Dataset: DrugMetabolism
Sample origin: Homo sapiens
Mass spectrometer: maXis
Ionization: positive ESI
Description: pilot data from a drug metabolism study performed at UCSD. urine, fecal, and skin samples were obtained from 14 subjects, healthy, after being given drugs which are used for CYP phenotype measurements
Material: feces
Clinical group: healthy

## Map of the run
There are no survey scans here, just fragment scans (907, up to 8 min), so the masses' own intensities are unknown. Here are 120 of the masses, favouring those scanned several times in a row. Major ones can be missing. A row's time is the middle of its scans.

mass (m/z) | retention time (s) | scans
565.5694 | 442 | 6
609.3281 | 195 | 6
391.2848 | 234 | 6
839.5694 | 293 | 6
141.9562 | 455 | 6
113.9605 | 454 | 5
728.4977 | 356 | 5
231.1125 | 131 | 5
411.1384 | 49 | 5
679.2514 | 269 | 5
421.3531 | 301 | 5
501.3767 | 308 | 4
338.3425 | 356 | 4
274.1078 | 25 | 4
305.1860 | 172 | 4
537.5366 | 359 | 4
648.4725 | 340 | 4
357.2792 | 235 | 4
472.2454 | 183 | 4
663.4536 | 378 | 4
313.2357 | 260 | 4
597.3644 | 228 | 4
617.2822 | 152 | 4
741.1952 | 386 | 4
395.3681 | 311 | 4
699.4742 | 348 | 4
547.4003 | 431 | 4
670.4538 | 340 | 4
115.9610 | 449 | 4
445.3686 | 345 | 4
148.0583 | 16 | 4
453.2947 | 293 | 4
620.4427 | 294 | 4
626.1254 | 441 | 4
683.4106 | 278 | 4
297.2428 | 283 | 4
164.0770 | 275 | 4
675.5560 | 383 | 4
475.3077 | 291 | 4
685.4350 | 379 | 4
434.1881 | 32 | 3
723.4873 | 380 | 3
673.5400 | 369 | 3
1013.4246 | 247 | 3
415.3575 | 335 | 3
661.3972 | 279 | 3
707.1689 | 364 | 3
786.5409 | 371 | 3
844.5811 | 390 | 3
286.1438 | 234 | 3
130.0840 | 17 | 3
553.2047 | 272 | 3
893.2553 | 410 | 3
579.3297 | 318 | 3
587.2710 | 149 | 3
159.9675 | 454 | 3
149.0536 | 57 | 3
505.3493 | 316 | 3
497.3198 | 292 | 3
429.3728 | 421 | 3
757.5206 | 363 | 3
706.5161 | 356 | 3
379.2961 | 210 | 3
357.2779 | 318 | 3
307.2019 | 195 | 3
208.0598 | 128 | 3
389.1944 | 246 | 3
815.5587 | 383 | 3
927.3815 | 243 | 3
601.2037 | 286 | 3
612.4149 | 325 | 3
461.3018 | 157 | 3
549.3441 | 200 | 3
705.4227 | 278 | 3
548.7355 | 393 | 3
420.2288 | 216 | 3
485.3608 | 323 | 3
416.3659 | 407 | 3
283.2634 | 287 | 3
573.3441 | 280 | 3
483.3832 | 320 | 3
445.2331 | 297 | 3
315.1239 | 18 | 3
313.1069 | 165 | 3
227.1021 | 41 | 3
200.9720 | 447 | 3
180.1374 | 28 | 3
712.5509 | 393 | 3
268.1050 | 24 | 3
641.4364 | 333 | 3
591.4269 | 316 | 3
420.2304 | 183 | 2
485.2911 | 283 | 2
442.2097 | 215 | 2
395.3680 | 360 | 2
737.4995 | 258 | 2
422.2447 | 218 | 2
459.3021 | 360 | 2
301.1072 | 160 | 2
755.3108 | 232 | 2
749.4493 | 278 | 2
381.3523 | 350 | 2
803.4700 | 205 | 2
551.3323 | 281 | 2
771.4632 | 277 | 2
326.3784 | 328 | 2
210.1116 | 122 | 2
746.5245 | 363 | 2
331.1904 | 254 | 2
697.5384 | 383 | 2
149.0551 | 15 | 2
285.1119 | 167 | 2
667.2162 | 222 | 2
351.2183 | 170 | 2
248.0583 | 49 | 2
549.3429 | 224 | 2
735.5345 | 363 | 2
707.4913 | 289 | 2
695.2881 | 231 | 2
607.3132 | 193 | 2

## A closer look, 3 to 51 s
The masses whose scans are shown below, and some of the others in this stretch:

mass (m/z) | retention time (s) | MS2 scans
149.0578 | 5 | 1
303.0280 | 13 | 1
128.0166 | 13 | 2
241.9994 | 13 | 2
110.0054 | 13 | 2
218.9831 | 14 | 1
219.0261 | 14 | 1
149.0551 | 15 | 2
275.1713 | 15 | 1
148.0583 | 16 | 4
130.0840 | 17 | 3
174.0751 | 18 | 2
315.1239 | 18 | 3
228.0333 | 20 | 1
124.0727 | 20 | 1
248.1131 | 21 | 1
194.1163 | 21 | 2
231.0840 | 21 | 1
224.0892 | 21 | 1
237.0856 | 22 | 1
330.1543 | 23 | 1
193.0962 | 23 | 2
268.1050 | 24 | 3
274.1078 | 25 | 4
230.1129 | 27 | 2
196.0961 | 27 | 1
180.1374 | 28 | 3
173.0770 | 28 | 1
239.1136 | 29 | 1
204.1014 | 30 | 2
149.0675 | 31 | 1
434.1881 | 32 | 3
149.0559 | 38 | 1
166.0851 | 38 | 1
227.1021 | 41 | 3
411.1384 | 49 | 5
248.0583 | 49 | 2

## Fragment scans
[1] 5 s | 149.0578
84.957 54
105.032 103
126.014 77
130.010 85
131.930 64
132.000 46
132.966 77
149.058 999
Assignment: Ion formula probably C7H10NaO2+. This scan alone may not settle the call.

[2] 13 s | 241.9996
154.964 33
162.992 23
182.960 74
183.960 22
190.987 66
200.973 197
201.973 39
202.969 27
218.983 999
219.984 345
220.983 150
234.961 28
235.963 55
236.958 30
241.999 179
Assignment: Reads as inorganic or metal-containing ion.

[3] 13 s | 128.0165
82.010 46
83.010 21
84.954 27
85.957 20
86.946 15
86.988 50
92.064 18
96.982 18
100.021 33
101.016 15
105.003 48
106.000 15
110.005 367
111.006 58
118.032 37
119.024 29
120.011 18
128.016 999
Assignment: Tentatively Pyrithione, On1ccccc1=S (C5H5NOS, [M+H]+). Likely class: Pyridines and derivatives. This scan alone may not settle the call.
Candidates for C5H5NOS [M+H]+, with the chance of each: Pyrithione, On1ccccc1=S, p=62% | not listed, p=38%
Fragment ions: 128.016 = C5H6NOS+ (precursor) | 110.005 = C5H4NS+ loss of H2O | 100.021 = C4H6NS+ loss of CO | 86.988 = C3H3OS+ loss of C2H3N

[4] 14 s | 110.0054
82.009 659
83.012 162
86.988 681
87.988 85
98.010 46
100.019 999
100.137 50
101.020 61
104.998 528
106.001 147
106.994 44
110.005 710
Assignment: Appears at about the same time as scan 3, and the two masses fit one molecule, C5H5NOS, as [M+H]+ there and [M+H-H2O]+ here. So this ion is probably C5H4NS+.

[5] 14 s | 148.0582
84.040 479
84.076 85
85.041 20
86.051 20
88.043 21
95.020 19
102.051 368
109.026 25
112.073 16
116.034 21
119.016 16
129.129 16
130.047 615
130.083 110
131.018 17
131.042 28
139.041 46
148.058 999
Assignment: Ion formula probably C3H11NNaO4+. Another ion of the same compound would help confirm this.

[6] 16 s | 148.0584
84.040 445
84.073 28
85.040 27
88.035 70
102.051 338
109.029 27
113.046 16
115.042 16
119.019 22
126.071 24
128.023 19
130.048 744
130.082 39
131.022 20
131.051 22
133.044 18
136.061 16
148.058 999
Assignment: Ion formula probably C3H11NNaO4+. Another ion of the same compound would help confirm this.
Fragment ions: 148.058 = C3H11NNaO4+ (precursor) | 130.048 = C3H9NNaO3+ loss of H2O | 84.040 = C2H7NNaO+ loss of CH2O2 + H2O

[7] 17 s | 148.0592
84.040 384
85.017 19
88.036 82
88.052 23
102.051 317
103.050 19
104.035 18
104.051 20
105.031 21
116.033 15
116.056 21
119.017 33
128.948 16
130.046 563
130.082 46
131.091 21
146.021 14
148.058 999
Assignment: The ion is C5H10NO4+. This scan alone may not settle the call.

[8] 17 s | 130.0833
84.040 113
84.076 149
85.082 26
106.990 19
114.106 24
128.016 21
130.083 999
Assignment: Neutral losses: CH2O2 to 84.076, C2H6O to 84.040.

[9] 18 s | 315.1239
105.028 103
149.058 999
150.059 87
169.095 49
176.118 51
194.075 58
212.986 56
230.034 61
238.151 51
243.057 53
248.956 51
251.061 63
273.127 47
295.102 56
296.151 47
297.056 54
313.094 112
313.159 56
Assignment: [M+H]+ of C18H18O5; a weak lead is Diethylene glycol dibenzoate, O=C(OCCOCCOC(=O)c1ccccc1)c1ccccc1 or something close to it.
Candidates for C18H18O5 [M+H]+, with the chance of each: Diethylene glycol dibenzoate, O=C(OCCOCCOC(=O)c1ccccc1)c1ccccc1, p=45% | not listed, p=55%
Fragment ions: 149.058 = C9H9O2+ loss of C9H10O3

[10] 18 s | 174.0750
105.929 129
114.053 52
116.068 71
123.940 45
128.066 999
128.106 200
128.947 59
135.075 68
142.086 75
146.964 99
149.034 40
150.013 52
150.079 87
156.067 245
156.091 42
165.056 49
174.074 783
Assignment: The ion is C7H12NO4+. This scan alone may not settle the call.

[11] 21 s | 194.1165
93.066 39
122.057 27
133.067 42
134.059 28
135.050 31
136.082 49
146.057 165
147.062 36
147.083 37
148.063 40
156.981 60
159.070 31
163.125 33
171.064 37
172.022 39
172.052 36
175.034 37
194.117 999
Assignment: Ion formula probably C11H16NO2+. This scan alone may not settle the call.

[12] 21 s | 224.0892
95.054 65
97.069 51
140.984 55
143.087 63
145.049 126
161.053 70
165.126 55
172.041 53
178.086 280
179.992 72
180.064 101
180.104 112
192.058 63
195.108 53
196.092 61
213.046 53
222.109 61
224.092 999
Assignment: Ion formula probably C11H14NO4+. This scan alone may not settle the call.

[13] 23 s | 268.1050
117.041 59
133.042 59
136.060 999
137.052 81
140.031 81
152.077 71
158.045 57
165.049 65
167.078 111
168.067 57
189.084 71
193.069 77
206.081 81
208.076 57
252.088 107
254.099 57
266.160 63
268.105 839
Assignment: [M+H]+ of C10H13N5O4; a weak lead is Adenosine, Nc1ncnc2c1ncn2C1OC(CO)C(O)C1O or something close to it. This scan alone may not settle the call.
Candidates for C10H13N5O4 [M+H]+, with the chance of each: Adenosine, Nc1ncnc2c1ncn2C1OC(CO)C(O)C1O, p=47% | 5-[(6-aminopurin-9-yl)methyl]oxolane-2,3,4-triol, Nc1ncnc2c1ncn2CC1OC(O)C(O)C1O, p=3% | not listed, p=50%

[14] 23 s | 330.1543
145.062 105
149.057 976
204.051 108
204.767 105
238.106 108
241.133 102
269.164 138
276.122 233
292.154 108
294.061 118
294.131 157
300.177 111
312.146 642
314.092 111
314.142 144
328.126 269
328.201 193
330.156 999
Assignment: Ion formula probably C15H24NO7+.

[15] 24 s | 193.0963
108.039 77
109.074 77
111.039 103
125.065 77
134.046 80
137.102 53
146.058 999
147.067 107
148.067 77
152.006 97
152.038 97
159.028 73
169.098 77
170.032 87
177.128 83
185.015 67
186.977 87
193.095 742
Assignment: Ranked ion formulas (unconfirmed): C10H13N2O2+ 0.42.

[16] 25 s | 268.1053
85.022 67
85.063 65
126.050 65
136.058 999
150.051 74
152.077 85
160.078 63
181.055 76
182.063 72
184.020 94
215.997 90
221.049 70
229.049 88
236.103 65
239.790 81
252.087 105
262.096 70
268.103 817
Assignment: [M+H]+ of C10H13N5O4; a weak lead is Adenosine, Nc1ncnc2c1ncn2C1OC(CO)C(O)C1O or something close to it. This scan alone may not settle the call.
Candidates for C10H13N5O4 [M+H]+, with the chance of each: Adenosine, Nc1ncnc2c1ncn2C1OC(CO)C(O)C1O, p=47% | 5-[(6-aminopurin-9-yl)methyl]oxolane-2,3,4-triol, Nc1ncnc2c1ncn2CC1OC(O)C(O)C1O, p=3% | not listed, p=50%
Fragment ions: 268.103 = C10H14N5O4+ (precursor) | 150.051 = C3H8N3O4+ loss of C7H6N2

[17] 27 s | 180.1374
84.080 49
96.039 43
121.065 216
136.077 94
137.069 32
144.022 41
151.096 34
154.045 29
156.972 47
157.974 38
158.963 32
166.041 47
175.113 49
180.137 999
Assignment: Ion formula probably C11H18NO+.

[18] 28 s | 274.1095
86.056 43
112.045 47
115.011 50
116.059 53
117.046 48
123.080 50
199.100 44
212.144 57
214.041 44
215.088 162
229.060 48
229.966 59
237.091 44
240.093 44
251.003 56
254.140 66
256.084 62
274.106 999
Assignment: Not annotated.

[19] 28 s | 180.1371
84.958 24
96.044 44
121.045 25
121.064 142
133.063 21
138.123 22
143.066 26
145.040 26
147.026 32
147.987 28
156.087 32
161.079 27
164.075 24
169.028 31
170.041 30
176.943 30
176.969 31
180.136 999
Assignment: Ion formula probably C11H18NO+. This scan alone may not settle the call.

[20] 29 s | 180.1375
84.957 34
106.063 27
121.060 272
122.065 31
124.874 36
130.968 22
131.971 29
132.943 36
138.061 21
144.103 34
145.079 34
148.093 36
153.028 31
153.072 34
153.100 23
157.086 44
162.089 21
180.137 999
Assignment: Ion formula probably C11H18NO+. This scan alone may not settle the call.

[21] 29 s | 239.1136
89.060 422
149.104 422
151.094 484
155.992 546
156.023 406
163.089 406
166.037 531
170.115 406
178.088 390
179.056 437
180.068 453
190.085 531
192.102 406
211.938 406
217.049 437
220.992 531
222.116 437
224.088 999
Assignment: Small ions: 89.060 C4H9O2+. Often a marker: 89.060 (polyethylene glycol unit); isomers are possible.

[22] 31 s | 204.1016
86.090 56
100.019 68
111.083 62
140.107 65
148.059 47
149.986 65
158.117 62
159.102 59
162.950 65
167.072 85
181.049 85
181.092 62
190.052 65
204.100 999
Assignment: Ion formula probably C12H14NO2+.

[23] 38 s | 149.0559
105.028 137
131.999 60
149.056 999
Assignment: Ion formula probably C7H10NaO2+. This scan alone may not settle the call.

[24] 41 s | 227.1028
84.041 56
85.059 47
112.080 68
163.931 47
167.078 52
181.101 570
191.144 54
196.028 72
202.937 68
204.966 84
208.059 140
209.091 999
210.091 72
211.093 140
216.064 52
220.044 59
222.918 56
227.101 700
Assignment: Ion formula probably C10H15N2O4+. This scan alone may not settle the call.
Fragment ions: 227.101 = C10H15N2O4+ (precursor) | 209.091 = C10H13N2O3+ loss of H2O

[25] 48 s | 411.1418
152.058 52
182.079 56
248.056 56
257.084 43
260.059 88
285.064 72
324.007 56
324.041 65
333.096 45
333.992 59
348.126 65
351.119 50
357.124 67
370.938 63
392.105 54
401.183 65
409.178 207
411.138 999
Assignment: Neutral losses: C2H4O2 to 351.119, C6H6 to 333.096.

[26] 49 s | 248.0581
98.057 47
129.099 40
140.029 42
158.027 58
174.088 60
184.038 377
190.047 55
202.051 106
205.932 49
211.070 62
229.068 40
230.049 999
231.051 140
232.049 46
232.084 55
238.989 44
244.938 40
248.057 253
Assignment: Ion formula probably C9H14NO5S+. This scan alone may not settle the call.
Fragment ions: 248.057 = C9H14NO5S+ (precursor) | 230.049 = C9H12NO4S+ loss of H2O | 202.051 = C8H12NO3S+ loss of CH2O2 | 158.027 = C6H8NO2S+ loss of C3H6O3

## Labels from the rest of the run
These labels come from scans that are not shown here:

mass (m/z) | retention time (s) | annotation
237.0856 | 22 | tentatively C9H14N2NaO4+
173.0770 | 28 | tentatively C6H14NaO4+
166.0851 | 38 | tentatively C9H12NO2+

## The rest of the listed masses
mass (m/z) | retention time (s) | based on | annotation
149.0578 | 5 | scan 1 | tentatively C7H10NaO2+
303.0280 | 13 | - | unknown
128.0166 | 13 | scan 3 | tentatively Pyrithione, C5H5NOS [M+H]+
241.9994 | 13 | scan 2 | probably an inorganic or metal-containing ion
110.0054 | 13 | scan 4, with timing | probably [M+H-H2O]+ of the molecule that gives 128.0166 (tentatively Pyrithione)
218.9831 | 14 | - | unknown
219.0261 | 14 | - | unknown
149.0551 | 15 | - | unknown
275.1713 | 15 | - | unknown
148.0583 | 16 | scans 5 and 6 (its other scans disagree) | tentatively C3H11NNaO4+
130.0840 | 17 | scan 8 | unknown
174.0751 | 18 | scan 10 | probably C7H12NO4+
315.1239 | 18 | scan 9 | tentatively Diethylene glycol dibenzoate or an isomer, C18H18O5 [M+H]+, usually a lab contaminant
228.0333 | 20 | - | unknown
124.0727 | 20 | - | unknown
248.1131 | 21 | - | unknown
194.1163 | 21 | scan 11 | tentatively C11H16NO2+
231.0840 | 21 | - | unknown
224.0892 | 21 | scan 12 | tentatively C11H14NO4+
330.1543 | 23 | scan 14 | tentatively C15H24NO7+
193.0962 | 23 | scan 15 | unknown
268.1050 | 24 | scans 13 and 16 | tentatively Adenosine or an isomer, C10H13N5O4 [M+H]+
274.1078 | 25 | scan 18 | unknown
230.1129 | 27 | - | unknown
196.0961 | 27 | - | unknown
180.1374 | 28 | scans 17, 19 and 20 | tentatively C11H18NO+
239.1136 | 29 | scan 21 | unknown
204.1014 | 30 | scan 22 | tentatively C12H14NO2+
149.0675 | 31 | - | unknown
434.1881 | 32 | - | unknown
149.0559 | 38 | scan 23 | tentatively C7H10NaO2+
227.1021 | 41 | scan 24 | tentatively C10H15N2O4+
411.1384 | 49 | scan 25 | unknown
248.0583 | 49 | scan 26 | tentatively C9H14NO5S+

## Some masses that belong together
- At 13 s, 2 masses probably come from one molecule, tentatively Pyrithione (C5H5NOS): 128.0166 [M+H]+ and 110.0054 [M+H-H2O]+.